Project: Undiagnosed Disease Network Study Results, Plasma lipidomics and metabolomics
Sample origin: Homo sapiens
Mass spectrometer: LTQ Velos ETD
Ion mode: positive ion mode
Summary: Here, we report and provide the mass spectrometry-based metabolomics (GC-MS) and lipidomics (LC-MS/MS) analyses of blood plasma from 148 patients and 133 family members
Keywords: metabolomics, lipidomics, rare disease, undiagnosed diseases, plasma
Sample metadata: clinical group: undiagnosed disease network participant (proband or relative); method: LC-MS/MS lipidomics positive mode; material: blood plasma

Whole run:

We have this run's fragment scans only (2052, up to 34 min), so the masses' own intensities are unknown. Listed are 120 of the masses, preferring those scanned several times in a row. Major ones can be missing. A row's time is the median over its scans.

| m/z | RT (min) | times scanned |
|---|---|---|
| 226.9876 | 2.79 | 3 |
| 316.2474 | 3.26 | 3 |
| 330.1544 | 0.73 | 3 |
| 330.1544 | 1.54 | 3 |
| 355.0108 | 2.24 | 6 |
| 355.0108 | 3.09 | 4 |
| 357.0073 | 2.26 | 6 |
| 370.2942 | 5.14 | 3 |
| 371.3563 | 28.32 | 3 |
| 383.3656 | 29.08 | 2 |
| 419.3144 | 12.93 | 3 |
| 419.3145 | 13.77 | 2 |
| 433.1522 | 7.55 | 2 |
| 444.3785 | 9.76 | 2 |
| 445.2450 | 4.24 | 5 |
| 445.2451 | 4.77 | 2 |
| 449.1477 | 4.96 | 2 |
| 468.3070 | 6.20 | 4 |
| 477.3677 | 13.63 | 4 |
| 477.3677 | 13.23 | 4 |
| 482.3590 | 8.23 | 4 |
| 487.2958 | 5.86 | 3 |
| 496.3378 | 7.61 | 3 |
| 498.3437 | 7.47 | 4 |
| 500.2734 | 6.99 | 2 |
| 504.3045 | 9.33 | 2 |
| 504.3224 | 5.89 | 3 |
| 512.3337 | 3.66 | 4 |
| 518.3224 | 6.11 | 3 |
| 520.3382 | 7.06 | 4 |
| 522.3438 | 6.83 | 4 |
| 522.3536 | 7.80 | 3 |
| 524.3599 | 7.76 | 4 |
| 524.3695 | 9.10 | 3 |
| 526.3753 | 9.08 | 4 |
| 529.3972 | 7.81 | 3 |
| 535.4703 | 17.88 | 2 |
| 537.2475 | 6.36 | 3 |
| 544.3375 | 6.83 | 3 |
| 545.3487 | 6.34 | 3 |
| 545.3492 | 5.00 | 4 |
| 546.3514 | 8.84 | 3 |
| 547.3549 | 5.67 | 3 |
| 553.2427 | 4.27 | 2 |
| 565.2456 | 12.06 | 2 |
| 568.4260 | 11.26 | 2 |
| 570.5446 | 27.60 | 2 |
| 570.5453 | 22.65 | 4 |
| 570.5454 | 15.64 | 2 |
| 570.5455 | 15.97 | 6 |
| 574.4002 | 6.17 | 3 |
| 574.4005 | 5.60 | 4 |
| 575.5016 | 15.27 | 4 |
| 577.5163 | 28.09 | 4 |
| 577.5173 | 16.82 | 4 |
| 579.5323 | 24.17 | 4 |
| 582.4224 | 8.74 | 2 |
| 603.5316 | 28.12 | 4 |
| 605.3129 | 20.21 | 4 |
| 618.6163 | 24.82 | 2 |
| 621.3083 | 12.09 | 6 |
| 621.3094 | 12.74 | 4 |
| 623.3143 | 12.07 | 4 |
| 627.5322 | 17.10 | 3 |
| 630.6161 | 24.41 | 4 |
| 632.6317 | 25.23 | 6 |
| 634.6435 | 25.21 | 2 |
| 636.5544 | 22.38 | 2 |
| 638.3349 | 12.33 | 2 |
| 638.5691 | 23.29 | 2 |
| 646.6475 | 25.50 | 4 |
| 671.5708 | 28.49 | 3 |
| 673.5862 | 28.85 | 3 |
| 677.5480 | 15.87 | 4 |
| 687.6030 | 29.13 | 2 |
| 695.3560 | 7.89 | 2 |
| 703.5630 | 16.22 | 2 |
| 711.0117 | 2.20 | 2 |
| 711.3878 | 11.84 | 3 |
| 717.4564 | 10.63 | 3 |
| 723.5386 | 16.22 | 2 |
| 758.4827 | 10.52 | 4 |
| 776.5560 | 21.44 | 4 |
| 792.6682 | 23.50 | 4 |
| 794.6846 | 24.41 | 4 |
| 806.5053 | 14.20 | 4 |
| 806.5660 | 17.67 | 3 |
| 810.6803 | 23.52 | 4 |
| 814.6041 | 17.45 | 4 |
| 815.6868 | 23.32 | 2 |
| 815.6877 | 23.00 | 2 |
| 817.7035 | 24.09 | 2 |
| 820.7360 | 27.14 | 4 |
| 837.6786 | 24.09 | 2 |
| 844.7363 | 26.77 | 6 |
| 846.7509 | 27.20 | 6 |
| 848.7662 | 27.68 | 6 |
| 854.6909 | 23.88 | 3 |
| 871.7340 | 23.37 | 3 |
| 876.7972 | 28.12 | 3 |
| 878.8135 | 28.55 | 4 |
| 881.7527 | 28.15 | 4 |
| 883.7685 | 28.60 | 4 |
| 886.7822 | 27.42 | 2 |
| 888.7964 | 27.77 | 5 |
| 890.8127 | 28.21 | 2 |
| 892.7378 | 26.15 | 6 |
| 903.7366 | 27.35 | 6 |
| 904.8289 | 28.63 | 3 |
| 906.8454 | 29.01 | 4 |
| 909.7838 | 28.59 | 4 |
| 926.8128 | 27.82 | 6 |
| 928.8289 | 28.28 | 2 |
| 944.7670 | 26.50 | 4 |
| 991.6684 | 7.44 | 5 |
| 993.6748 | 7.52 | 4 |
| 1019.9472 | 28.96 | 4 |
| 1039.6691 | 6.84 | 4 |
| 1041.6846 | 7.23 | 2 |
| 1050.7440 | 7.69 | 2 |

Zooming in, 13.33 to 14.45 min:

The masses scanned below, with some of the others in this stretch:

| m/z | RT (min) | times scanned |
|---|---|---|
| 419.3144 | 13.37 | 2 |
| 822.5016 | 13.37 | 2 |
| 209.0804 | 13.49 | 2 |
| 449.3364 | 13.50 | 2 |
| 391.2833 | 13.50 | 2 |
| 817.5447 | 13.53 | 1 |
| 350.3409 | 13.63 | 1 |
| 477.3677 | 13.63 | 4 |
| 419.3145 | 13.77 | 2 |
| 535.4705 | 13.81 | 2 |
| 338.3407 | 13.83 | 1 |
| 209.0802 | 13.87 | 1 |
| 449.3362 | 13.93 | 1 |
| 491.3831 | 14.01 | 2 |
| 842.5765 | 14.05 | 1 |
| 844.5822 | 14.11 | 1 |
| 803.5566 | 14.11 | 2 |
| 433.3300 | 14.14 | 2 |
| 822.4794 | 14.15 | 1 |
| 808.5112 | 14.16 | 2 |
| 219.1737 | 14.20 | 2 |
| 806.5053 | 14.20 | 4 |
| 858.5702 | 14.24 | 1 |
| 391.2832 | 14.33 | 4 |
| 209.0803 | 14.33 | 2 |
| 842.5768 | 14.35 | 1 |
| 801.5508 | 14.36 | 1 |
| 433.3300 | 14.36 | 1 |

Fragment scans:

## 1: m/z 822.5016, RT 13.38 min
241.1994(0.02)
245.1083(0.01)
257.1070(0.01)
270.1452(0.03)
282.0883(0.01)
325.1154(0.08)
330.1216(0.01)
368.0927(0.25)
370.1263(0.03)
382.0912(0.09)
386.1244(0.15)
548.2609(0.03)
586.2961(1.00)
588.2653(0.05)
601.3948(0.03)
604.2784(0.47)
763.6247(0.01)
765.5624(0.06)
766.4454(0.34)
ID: Tentative composition C48H69N3NaO7+. A better scan would help confirm this.

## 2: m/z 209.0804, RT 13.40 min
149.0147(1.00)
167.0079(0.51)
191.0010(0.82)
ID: Tentative composition C11H13O4+. A better scan would help confirm this. Some main peaks are unassigned, so the spectrum may be mixed.

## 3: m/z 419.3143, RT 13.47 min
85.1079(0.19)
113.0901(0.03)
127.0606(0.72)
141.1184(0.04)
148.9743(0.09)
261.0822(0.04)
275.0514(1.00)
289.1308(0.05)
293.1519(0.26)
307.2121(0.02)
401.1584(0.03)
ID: Ion formula C26H43O4+; adduct and structure open. A better scan would help confirm this. Some main peaks are unassigned, so the spectrum may be mixed.

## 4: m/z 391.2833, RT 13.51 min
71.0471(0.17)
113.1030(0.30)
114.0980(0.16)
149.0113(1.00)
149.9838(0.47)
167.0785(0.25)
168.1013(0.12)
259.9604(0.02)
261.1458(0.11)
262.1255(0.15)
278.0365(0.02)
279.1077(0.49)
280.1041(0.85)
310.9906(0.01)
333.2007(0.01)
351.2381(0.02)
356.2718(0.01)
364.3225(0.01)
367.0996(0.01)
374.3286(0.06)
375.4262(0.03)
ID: Tentative composition C24H39O4+. A better scan would help confirm this. Some main peaks are unassigned, so the spectrum may be mixed.

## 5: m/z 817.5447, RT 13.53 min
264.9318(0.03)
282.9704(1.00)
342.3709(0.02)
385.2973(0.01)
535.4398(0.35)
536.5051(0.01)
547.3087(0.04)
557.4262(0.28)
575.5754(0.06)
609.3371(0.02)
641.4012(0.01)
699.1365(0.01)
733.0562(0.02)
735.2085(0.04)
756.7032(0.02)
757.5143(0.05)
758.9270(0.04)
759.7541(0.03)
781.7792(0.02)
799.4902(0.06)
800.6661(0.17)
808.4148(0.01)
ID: Tentative composition C48H73N4O7+. This ion alone may not settle the call. Some main peaks are unassigned, so the spectrum may be mixed.

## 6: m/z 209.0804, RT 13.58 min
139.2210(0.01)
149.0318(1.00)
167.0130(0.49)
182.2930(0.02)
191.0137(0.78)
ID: Tentative composition C11H13O4+. A better scan would help confirm this. Some main peaks are unassigned, so the spectrum may be mixed.

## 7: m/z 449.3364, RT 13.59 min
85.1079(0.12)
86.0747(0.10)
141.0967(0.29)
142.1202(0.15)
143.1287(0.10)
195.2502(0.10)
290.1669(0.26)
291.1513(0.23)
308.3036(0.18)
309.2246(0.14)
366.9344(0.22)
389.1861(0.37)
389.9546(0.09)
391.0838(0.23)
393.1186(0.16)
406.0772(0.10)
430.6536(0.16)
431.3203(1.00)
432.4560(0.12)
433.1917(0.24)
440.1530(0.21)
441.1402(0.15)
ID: Tentative composition C26H45N2O4+. A better scan would help confirm this.

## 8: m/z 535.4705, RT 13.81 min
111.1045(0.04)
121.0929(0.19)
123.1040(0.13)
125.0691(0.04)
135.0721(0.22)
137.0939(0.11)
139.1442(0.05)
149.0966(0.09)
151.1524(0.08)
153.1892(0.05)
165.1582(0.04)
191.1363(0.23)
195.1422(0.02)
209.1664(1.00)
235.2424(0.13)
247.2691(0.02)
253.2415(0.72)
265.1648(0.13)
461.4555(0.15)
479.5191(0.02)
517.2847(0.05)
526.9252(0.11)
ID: Ion formula C34H63O4+; adduct and structure open. A better scan would help confirm this.

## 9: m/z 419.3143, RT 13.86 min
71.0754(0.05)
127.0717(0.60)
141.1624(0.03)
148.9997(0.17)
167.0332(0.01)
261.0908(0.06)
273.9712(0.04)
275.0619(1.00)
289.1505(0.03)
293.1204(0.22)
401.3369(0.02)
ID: Ion formula C26H43O4+; adduct and structure open. A better scan would help confirm this. Some main peaks are unassigned, so the spectrum may be mixed.

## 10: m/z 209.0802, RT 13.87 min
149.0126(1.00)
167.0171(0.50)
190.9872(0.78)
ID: Ion formula C11H13O4+; adduct and structure open. A better scan would help confirm this. Some main peaks are unassigned, so the spectrum may be mixed.

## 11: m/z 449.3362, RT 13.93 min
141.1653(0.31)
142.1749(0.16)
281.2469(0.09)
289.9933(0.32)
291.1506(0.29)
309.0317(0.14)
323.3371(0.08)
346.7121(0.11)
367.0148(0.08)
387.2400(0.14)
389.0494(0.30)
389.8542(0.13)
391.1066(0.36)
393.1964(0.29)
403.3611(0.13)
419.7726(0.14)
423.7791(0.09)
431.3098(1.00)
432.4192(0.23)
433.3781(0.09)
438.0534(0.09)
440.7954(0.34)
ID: Tentative composition C26H45N2O4+. A better scan would help confirm this. Some main peaks are unassigned, so the spectrum may be mixed.

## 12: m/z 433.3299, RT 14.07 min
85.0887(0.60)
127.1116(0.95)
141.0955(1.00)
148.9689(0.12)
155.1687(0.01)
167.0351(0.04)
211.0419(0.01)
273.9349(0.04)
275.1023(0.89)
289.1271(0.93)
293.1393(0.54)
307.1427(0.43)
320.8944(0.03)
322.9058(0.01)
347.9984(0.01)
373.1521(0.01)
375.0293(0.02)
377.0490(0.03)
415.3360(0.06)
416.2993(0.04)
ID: Tentative composition C27H45O4+. A better scan would help confirm this. Some main peaks are unassigned, so the spectrum may be mixed.

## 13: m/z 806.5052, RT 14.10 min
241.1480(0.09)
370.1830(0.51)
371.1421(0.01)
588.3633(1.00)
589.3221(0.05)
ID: Ion C48H69N3NaO6+, likely [M+Na]+ of C48H69N3O6; structure open. A better scan would help confirm this. Confidence 0.75.
Fragment ions:
  588.3633 C35H51NNaO5+
  589.3221 C33H46N2NaO6+

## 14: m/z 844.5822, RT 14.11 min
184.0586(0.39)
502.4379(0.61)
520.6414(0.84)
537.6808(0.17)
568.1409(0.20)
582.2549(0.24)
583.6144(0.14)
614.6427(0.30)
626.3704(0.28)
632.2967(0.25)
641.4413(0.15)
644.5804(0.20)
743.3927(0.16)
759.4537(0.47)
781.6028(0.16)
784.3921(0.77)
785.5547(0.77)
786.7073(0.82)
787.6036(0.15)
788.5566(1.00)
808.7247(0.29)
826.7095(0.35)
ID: Ion C49H83NO8P+, likely [M+H]+ of C49H82NO8P; structure open.

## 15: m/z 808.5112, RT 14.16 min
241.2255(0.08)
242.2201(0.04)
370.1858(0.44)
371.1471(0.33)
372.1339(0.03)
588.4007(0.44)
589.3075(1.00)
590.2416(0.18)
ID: Tentative composition C48H69N3NaO6+. What was isolated is the M+2 isotope of that ion. Confidence 0.73.

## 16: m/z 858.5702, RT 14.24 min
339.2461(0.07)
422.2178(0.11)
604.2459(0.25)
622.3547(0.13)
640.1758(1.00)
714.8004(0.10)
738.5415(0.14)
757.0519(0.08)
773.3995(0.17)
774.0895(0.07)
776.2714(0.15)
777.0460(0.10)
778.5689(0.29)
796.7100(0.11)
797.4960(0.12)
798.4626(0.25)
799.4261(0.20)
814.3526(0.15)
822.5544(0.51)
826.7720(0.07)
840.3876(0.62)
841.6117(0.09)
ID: Tentative composition C49H80NO11+. Some main peaks are unassigned, so the spectrum may be mixed.

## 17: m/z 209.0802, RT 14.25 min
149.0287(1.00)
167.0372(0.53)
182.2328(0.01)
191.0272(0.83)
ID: Tentative composition C11H13O4+. A better scan would help confirm this. Some main peaks are unassigned, so the spectrum may be mixed.

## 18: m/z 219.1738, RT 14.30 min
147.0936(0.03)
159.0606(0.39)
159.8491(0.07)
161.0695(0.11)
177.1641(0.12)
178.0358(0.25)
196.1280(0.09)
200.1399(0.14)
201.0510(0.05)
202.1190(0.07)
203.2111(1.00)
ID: Tentative composition C15H23O+. A better scan would help confirm this. Some main peaks are unassigned, so the spectrum may be mixed.

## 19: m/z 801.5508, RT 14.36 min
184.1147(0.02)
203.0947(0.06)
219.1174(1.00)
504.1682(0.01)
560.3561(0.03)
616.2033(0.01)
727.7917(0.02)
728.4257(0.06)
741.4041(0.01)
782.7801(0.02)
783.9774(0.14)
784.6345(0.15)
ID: Tentative composition C48H73N4O6+. This ion alone may not settle the call.

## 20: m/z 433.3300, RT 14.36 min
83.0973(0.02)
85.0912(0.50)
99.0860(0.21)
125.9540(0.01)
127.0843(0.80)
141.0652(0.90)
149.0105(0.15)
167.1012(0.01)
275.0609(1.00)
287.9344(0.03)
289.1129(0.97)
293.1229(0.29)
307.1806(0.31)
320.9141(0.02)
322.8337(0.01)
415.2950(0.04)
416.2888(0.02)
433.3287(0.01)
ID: Tentative composition C27H45O4+. A better scan would help confirm this. Some main peaks are unassigned, so the spectrum may be mixed.

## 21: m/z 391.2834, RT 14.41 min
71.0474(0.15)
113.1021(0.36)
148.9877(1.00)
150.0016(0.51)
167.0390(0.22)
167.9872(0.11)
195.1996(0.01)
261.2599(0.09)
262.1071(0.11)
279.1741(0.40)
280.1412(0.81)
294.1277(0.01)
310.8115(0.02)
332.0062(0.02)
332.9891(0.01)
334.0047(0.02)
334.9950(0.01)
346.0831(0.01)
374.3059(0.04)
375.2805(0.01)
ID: Tentative composition C24H39O4+. A better scan would help confirm this. Some main peaks are unassigned, so the spectrum may be mixed.

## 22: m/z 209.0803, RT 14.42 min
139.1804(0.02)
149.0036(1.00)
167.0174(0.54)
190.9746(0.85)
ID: Tentative composition C11H13O4+. A better scan would help confirm this. Some main peaks are unassigned, so the spectrum may be mixed.

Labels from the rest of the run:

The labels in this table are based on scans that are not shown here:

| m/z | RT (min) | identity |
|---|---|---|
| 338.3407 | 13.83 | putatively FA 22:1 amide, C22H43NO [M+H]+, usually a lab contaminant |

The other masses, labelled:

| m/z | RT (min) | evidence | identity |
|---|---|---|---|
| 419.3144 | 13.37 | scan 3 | probably C26H43O4+ (the spectrum may be mixed) |
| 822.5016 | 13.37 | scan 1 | tentatively C48H69N3NaO7+ |
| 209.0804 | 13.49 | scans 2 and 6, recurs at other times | tentatively C11H13O4+ (the spectrum may be mixed) (perhaps background, or a peak's tail) |
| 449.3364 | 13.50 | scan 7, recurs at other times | tentatively C26H45N2O4+ (perhaps background, or a peak's tail) |
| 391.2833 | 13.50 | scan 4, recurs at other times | tentatively C24H39O4+ (the spectrum may be mixed) (perhaps background, or a peak's tail) |
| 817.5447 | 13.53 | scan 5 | tentatively C48H73N4O7+ (the spectrum may be mixed) |
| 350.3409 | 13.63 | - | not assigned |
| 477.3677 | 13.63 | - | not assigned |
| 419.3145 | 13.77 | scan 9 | probably C26H43O4+ (the spectrum may be mixed) |
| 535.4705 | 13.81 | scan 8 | probably C34H63O4+ |
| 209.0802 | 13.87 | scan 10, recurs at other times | probably C11H13O4+ (the spectrum may be mixed) (perhaps background, or a peak's tail) |
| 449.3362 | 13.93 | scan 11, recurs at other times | tentatively C26H45N2O4+ (the spectrum may be mixed) (perhaps background, or a peak's tail) |
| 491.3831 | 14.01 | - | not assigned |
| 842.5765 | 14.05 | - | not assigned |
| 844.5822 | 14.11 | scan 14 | probably C49H82NO8P [M+H]+ |
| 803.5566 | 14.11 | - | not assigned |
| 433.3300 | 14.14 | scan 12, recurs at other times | tentatively C27H45O4+ (the spectrum may be mixed) (perhaps background, or a peak's tail) |
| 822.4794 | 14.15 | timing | probably [M+K]+ of the molecule that gives 806.5053 (C48H69N3O6) |
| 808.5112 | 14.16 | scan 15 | perhaps an isotope peak of C48H69N3NaO6+ |
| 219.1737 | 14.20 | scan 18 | tentatively C15H23O+ (the spectrum may be mixed) |
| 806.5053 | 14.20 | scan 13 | probably C48H69N3O6 [M+Na]+ |
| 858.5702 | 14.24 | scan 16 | tentatively C49H80NO11+ (the spectrum may be mixed) |
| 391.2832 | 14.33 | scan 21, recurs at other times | tentatively C24H39O4+ (the spectrum may be mixed) (perhaps background, or a peak's tail) |
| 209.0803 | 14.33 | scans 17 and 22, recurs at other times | tentatively C11H13O4+ (the spectrum may be mixed) (perhaps background, or a peak's tail) |
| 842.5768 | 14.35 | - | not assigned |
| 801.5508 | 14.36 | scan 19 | tentatively C48H73N4O6+ |
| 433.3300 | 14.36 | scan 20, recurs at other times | tentatively C27H45O4+ (the spectrum may be mixed) (perhaps background, or a peak's tail) |

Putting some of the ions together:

- At 14.20 min, 2 masses probably come from one molecule, C48H69N3O6: 806.5053 [M+Na]+ and 822.4794 [M+K]+.